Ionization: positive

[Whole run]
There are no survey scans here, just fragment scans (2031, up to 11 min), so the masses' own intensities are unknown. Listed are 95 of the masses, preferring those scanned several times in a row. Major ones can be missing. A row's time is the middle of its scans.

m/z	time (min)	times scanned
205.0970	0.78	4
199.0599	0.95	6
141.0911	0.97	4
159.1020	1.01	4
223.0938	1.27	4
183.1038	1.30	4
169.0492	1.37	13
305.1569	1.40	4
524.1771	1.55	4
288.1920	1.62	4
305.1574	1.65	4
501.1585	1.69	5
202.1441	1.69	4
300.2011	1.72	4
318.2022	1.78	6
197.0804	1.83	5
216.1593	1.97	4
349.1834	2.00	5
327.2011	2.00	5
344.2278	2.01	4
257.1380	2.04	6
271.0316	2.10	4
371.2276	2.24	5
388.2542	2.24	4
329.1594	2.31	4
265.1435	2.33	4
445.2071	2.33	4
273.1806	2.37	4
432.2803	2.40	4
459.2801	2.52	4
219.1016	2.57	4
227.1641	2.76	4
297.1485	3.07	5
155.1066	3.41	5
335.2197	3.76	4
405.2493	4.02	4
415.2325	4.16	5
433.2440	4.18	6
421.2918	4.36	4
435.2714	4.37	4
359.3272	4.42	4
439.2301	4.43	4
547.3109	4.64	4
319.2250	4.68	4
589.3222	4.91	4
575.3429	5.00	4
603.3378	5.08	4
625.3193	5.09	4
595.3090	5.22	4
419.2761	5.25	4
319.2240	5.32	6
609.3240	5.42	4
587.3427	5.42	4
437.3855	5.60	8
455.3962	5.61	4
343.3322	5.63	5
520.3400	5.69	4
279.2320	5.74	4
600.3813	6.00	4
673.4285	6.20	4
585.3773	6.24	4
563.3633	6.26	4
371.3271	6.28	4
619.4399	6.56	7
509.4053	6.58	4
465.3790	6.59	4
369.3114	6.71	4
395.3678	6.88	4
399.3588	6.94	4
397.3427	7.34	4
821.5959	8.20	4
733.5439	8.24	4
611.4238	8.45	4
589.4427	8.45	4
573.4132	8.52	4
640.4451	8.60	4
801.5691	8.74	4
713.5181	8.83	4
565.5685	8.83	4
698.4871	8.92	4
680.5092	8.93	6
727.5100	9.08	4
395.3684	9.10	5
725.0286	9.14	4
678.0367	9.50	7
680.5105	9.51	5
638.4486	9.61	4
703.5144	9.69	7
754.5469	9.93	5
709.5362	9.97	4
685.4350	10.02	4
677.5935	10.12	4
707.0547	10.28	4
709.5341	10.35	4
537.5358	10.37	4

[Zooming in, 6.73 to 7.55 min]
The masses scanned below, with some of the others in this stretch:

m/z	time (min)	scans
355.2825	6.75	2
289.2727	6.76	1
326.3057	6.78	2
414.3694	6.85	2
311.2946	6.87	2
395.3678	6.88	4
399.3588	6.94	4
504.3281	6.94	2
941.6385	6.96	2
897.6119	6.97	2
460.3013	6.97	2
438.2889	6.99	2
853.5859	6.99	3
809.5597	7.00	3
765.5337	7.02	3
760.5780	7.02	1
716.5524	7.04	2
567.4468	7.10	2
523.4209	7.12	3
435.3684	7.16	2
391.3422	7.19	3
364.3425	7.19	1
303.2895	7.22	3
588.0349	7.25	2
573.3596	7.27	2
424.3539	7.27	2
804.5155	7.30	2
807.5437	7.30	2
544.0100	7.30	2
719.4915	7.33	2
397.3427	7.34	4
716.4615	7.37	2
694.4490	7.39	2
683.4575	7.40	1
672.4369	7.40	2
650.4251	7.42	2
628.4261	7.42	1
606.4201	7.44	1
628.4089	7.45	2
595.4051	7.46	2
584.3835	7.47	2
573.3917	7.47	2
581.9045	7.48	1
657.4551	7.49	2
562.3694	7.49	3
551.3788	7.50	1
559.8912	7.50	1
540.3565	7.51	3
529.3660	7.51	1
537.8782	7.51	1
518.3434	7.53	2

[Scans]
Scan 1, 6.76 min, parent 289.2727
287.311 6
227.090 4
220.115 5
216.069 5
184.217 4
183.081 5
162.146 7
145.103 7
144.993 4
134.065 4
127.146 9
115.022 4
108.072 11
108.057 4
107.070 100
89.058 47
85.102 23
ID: Low-mass fragments fit 107.070 C4H11O3+, 85.102 C6H13+. Formula: undetermined. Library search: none.

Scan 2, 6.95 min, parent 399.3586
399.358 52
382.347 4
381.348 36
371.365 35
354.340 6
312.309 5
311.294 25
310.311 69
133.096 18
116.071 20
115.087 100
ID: Likely formula C23H46N2O3 ([M+H]+, ion C23H47N2O3+).
Annotated peaks:
- 399.358 C23H47N2O3+ precursor
- 381.348 C23H45N2O2+
- 311.294 C20H39O2+
- 310.311 C20H40NO+
- 116.071 C5H10NO2+
- 115.087 C5H11N2O+

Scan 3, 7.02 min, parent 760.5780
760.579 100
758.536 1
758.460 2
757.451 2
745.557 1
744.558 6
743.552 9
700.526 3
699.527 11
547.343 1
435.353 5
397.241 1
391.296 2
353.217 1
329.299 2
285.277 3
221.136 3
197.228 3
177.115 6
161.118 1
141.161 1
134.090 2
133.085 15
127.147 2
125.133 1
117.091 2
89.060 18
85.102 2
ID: Ion formula C38H82NO13+; adduct and structure open. Class: Organooxygen compounds.
Annotated peaks:
- 760.579 C38H82NO13+ precursor
- 743.552 C38H79O13+
- 699.527 C36H75O12+
- 353.217 C16H33O8+
- 285.277 C18H37O2+
- 177.115 C11H15NO+•
- 161.118 C8H17O3+
- 133.085 C6H13O3+
- 117.091 C6H13O2+
- 89.060 C4H9O2+

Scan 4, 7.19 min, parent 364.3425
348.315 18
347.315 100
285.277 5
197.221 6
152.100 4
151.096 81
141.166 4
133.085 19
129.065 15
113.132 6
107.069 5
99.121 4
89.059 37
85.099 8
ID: Likely formula C20H42O4 ([M+NH4]+, ion C20H46NO4+).
Ranked candidates for C20H42O4 [M+NH4]+:
- 2-[2-(2-tetradecoxyethoxy)ethoxy]ethanol, CCCCCCCCCCCCCCOCCOCCOCCO: 0.47
- none of these: 0.53
Annotated peaks:
- 347.315 C20H43O4+
- 285.277 C18H37O2+
- 151.096 C6H15O4+
- 113.132 C8H17+
- 107.069 C4H11O3+

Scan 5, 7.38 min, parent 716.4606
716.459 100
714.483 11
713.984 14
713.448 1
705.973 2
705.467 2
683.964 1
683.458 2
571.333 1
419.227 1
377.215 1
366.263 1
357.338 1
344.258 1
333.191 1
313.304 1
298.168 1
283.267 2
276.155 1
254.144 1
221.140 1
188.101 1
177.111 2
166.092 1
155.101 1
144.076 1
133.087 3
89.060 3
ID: Best ion formula, uncertain: C34H70NO12S+. A better scan would help confirm this.

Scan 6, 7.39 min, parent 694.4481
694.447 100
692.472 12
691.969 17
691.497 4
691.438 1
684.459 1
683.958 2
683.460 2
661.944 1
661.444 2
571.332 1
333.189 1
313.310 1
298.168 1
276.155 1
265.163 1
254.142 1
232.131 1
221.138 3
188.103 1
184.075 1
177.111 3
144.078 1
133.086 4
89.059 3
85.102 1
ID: Low-mass fragments fit 133.086 C6H13O3+, 89.059 C4H9O2+. Formula: undetermined. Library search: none.

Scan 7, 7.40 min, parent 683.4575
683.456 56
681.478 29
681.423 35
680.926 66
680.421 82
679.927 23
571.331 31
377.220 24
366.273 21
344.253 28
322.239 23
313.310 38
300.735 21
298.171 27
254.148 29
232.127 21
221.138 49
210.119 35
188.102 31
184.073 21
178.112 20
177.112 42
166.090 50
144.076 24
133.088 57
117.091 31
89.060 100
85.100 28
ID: Low-mass fragments fit 144.076 C5H10N3O2+, 89.060 C4H9O2+. Formula: undetermined. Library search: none.

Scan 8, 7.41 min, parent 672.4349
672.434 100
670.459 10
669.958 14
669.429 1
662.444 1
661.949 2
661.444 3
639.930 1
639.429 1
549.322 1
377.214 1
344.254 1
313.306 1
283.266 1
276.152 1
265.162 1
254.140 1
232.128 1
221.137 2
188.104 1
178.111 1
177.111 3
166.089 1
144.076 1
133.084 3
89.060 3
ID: Low-mass fragments fit 144.076 C5H10N3O2+, 89.060 C4H9O2+. Formula: undetermined. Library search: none.

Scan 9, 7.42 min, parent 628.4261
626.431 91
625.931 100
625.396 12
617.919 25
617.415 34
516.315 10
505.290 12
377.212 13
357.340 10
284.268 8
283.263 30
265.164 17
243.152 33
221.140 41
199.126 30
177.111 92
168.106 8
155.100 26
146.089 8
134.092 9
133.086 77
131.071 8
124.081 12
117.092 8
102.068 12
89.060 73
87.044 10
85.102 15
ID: Low-mass fragments fit 133.086 C6H13O3+, 131.071 C6H11O3+, 89.060 C4H9O2+, 87.044 C4H7O2+, 85.102 C6H13+. Formula: undetermined. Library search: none.

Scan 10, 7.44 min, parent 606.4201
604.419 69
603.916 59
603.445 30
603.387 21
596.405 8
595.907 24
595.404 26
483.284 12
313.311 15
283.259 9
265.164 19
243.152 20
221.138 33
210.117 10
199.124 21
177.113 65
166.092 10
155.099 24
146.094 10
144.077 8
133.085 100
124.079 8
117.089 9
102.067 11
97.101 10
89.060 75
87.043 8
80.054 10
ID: Low-mass fragments fit 97.101 C7H13+, 89.060 C4H9O2+, 87.043 C4H7O2+. Formula: undetermined. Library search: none.

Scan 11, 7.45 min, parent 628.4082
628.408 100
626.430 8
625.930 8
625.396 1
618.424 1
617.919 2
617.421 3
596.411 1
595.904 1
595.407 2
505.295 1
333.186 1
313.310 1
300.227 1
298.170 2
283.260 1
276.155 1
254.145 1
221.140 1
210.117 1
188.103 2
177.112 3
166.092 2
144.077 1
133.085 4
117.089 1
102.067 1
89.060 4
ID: Best ion formula, uncertain: C30H62NO10S+. A better scan would help confirm this.

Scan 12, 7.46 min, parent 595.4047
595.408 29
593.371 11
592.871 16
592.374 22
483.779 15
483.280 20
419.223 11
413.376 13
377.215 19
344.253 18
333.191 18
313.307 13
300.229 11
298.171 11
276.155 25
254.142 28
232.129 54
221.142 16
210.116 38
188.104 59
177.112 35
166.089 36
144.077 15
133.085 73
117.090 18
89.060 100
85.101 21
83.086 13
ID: Low-mass fragments fit 89.060 C4H9O2+, 85.101 C6H13+, 83.086 C6H11+. Formula: undetermined. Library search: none.

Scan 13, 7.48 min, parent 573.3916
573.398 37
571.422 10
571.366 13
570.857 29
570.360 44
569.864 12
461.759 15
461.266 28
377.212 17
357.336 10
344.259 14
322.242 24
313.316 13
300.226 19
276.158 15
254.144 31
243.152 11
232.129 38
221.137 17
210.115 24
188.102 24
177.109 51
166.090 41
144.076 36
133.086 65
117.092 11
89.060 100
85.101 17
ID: Low-mass fragments fit 144.076 C5H10N3O2+, 133.086 C6H13O3+, 89.060 C4H9O2+, 85.101 C6H13+. Formula: undetermined. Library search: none.

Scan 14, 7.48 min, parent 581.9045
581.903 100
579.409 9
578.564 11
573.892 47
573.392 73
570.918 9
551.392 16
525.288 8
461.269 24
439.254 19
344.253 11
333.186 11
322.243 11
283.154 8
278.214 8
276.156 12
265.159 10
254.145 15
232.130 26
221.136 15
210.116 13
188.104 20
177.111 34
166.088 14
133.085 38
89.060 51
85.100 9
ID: Low-mass fragments fit 89.060 C4H9O2+, 85.100 C6H13+. Formula: undetermined. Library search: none.

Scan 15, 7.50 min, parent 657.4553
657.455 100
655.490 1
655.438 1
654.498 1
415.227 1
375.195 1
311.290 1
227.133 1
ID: Best ion formula, uncertain: C34H66NaO10+. A better scan would help confirm this.

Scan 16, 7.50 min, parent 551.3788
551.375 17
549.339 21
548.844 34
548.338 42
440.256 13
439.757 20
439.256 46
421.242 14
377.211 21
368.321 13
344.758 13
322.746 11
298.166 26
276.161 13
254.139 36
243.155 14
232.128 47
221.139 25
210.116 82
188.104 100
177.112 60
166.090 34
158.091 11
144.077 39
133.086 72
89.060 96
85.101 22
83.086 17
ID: Low-mass fragments fit 89.060 C4H9O2+, 85.101 C6H13+. Formula: undetermined. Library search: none.

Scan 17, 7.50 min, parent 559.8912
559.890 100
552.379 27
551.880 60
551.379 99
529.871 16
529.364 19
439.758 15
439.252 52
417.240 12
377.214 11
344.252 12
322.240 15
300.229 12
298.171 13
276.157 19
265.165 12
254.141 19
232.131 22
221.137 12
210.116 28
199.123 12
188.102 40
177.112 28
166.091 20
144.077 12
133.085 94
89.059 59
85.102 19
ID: Low-mass fragments fit 89.059 C4H9O2+, 85.102 C6H13+. Formula: undetermined. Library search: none.

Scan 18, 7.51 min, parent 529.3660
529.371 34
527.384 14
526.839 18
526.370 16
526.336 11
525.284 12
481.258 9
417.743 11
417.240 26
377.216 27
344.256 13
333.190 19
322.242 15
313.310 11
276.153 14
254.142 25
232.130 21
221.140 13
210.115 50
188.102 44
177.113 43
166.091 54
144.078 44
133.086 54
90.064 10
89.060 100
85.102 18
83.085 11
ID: Low-mass fragments fit 133.086 C6H13O3+, 89.060 C4H9O2+, 85.102 C6H13+, 83.085 C6H11+. Formula: undetermined. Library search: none.

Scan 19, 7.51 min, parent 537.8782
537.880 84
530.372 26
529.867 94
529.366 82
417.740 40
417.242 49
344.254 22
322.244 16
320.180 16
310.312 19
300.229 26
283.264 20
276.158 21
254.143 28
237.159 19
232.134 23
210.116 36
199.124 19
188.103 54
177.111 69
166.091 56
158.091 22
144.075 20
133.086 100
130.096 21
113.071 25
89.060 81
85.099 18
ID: Low-mass fragments fit 113.071 C5H9N2O+, 89.060 C4H9O2+. Formula: undetermined. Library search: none.

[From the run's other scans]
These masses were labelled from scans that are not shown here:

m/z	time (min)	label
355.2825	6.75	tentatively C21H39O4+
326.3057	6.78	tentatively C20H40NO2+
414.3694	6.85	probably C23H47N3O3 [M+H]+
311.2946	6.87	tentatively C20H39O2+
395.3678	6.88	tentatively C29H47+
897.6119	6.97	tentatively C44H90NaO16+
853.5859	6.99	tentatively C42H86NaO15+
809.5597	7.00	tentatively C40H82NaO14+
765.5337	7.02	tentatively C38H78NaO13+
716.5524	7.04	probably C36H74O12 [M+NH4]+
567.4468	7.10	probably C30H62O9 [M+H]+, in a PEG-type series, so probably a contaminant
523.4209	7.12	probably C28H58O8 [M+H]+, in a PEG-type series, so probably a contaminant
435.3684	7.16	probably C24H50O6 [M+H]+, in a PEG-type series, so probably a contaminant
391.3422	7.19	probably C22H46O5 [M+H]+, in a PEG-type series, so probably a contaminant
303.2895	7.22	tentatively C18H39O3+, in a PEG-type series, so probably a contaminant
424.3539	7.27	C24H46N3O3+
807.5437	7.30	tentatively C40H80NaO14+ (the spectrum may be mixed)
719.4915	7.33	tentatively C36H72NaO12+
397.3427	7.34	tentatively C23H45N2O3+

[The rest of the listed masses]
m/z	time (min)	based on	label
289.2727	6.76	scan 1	no label
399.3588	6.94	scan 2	probably C23H46N2O3 [M+H]+
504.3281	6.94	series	probably an ethoxylated polymer, in a series with steps of C2H4O
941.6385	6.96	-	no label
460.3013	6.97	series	probably an ethoxylated polymer, in a series with steps of C2H4O
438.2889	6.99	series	probably an ethoxylated polymer, in a series with steps of C2H4O
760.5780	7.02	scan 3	C38H82NO13+
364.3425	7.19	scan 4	probably C20H42O4 [M+NH4]+
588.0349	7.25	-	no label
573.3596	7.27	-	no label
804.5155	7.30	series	probably an ethoxylated polymer, in a series with steps of C2H4O
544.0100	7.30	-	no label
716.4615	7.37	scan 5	tentatively C34H70NO12S+, in a PEG-type series, so probably a contaminant
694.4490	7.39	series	probably an ethoxylated polymer, in a series with steps of C2H4O
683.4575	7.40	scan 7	no label
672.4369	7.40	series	probably an ethoxylated polymer, in a series with steps of C2H4O
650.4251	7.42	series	probably an ethoxylated polymer, in a series with steps of C2H4O
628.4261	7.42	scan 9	no label
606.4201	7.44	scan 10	no label
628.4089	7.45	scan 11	tentatively C30H62NO10S+, in a PEG-type series, so probably a contaminant
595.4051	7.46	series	probably an ethoxylated polymer, in a series with steps of C2H4O
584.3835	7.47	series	probably an ethoxylated polymer, in a series with steps of C2H4O
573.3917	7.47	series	probably an ethoxylated polymer, in a series with steps of C2H4O
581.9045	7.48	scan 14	no label
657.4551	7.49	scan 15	tentatively C34H66NaO10+
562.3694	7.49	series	probably an ethoxylated polymer, in a series with steps of C2H4O
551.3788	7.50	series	probably an ethoxylated polymer, in a series with steps of C2H4O
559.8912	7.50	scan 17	no label
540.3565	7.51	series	probably an ethoxylated polymer, in a series with steps of C2H4O
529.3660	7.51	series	probably an ethoxylated polymer, in a series with steps of C2H4O
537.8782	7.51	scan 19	no label
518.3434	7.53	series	probably an ethoxylated polymer, in a series with steps of C2H4O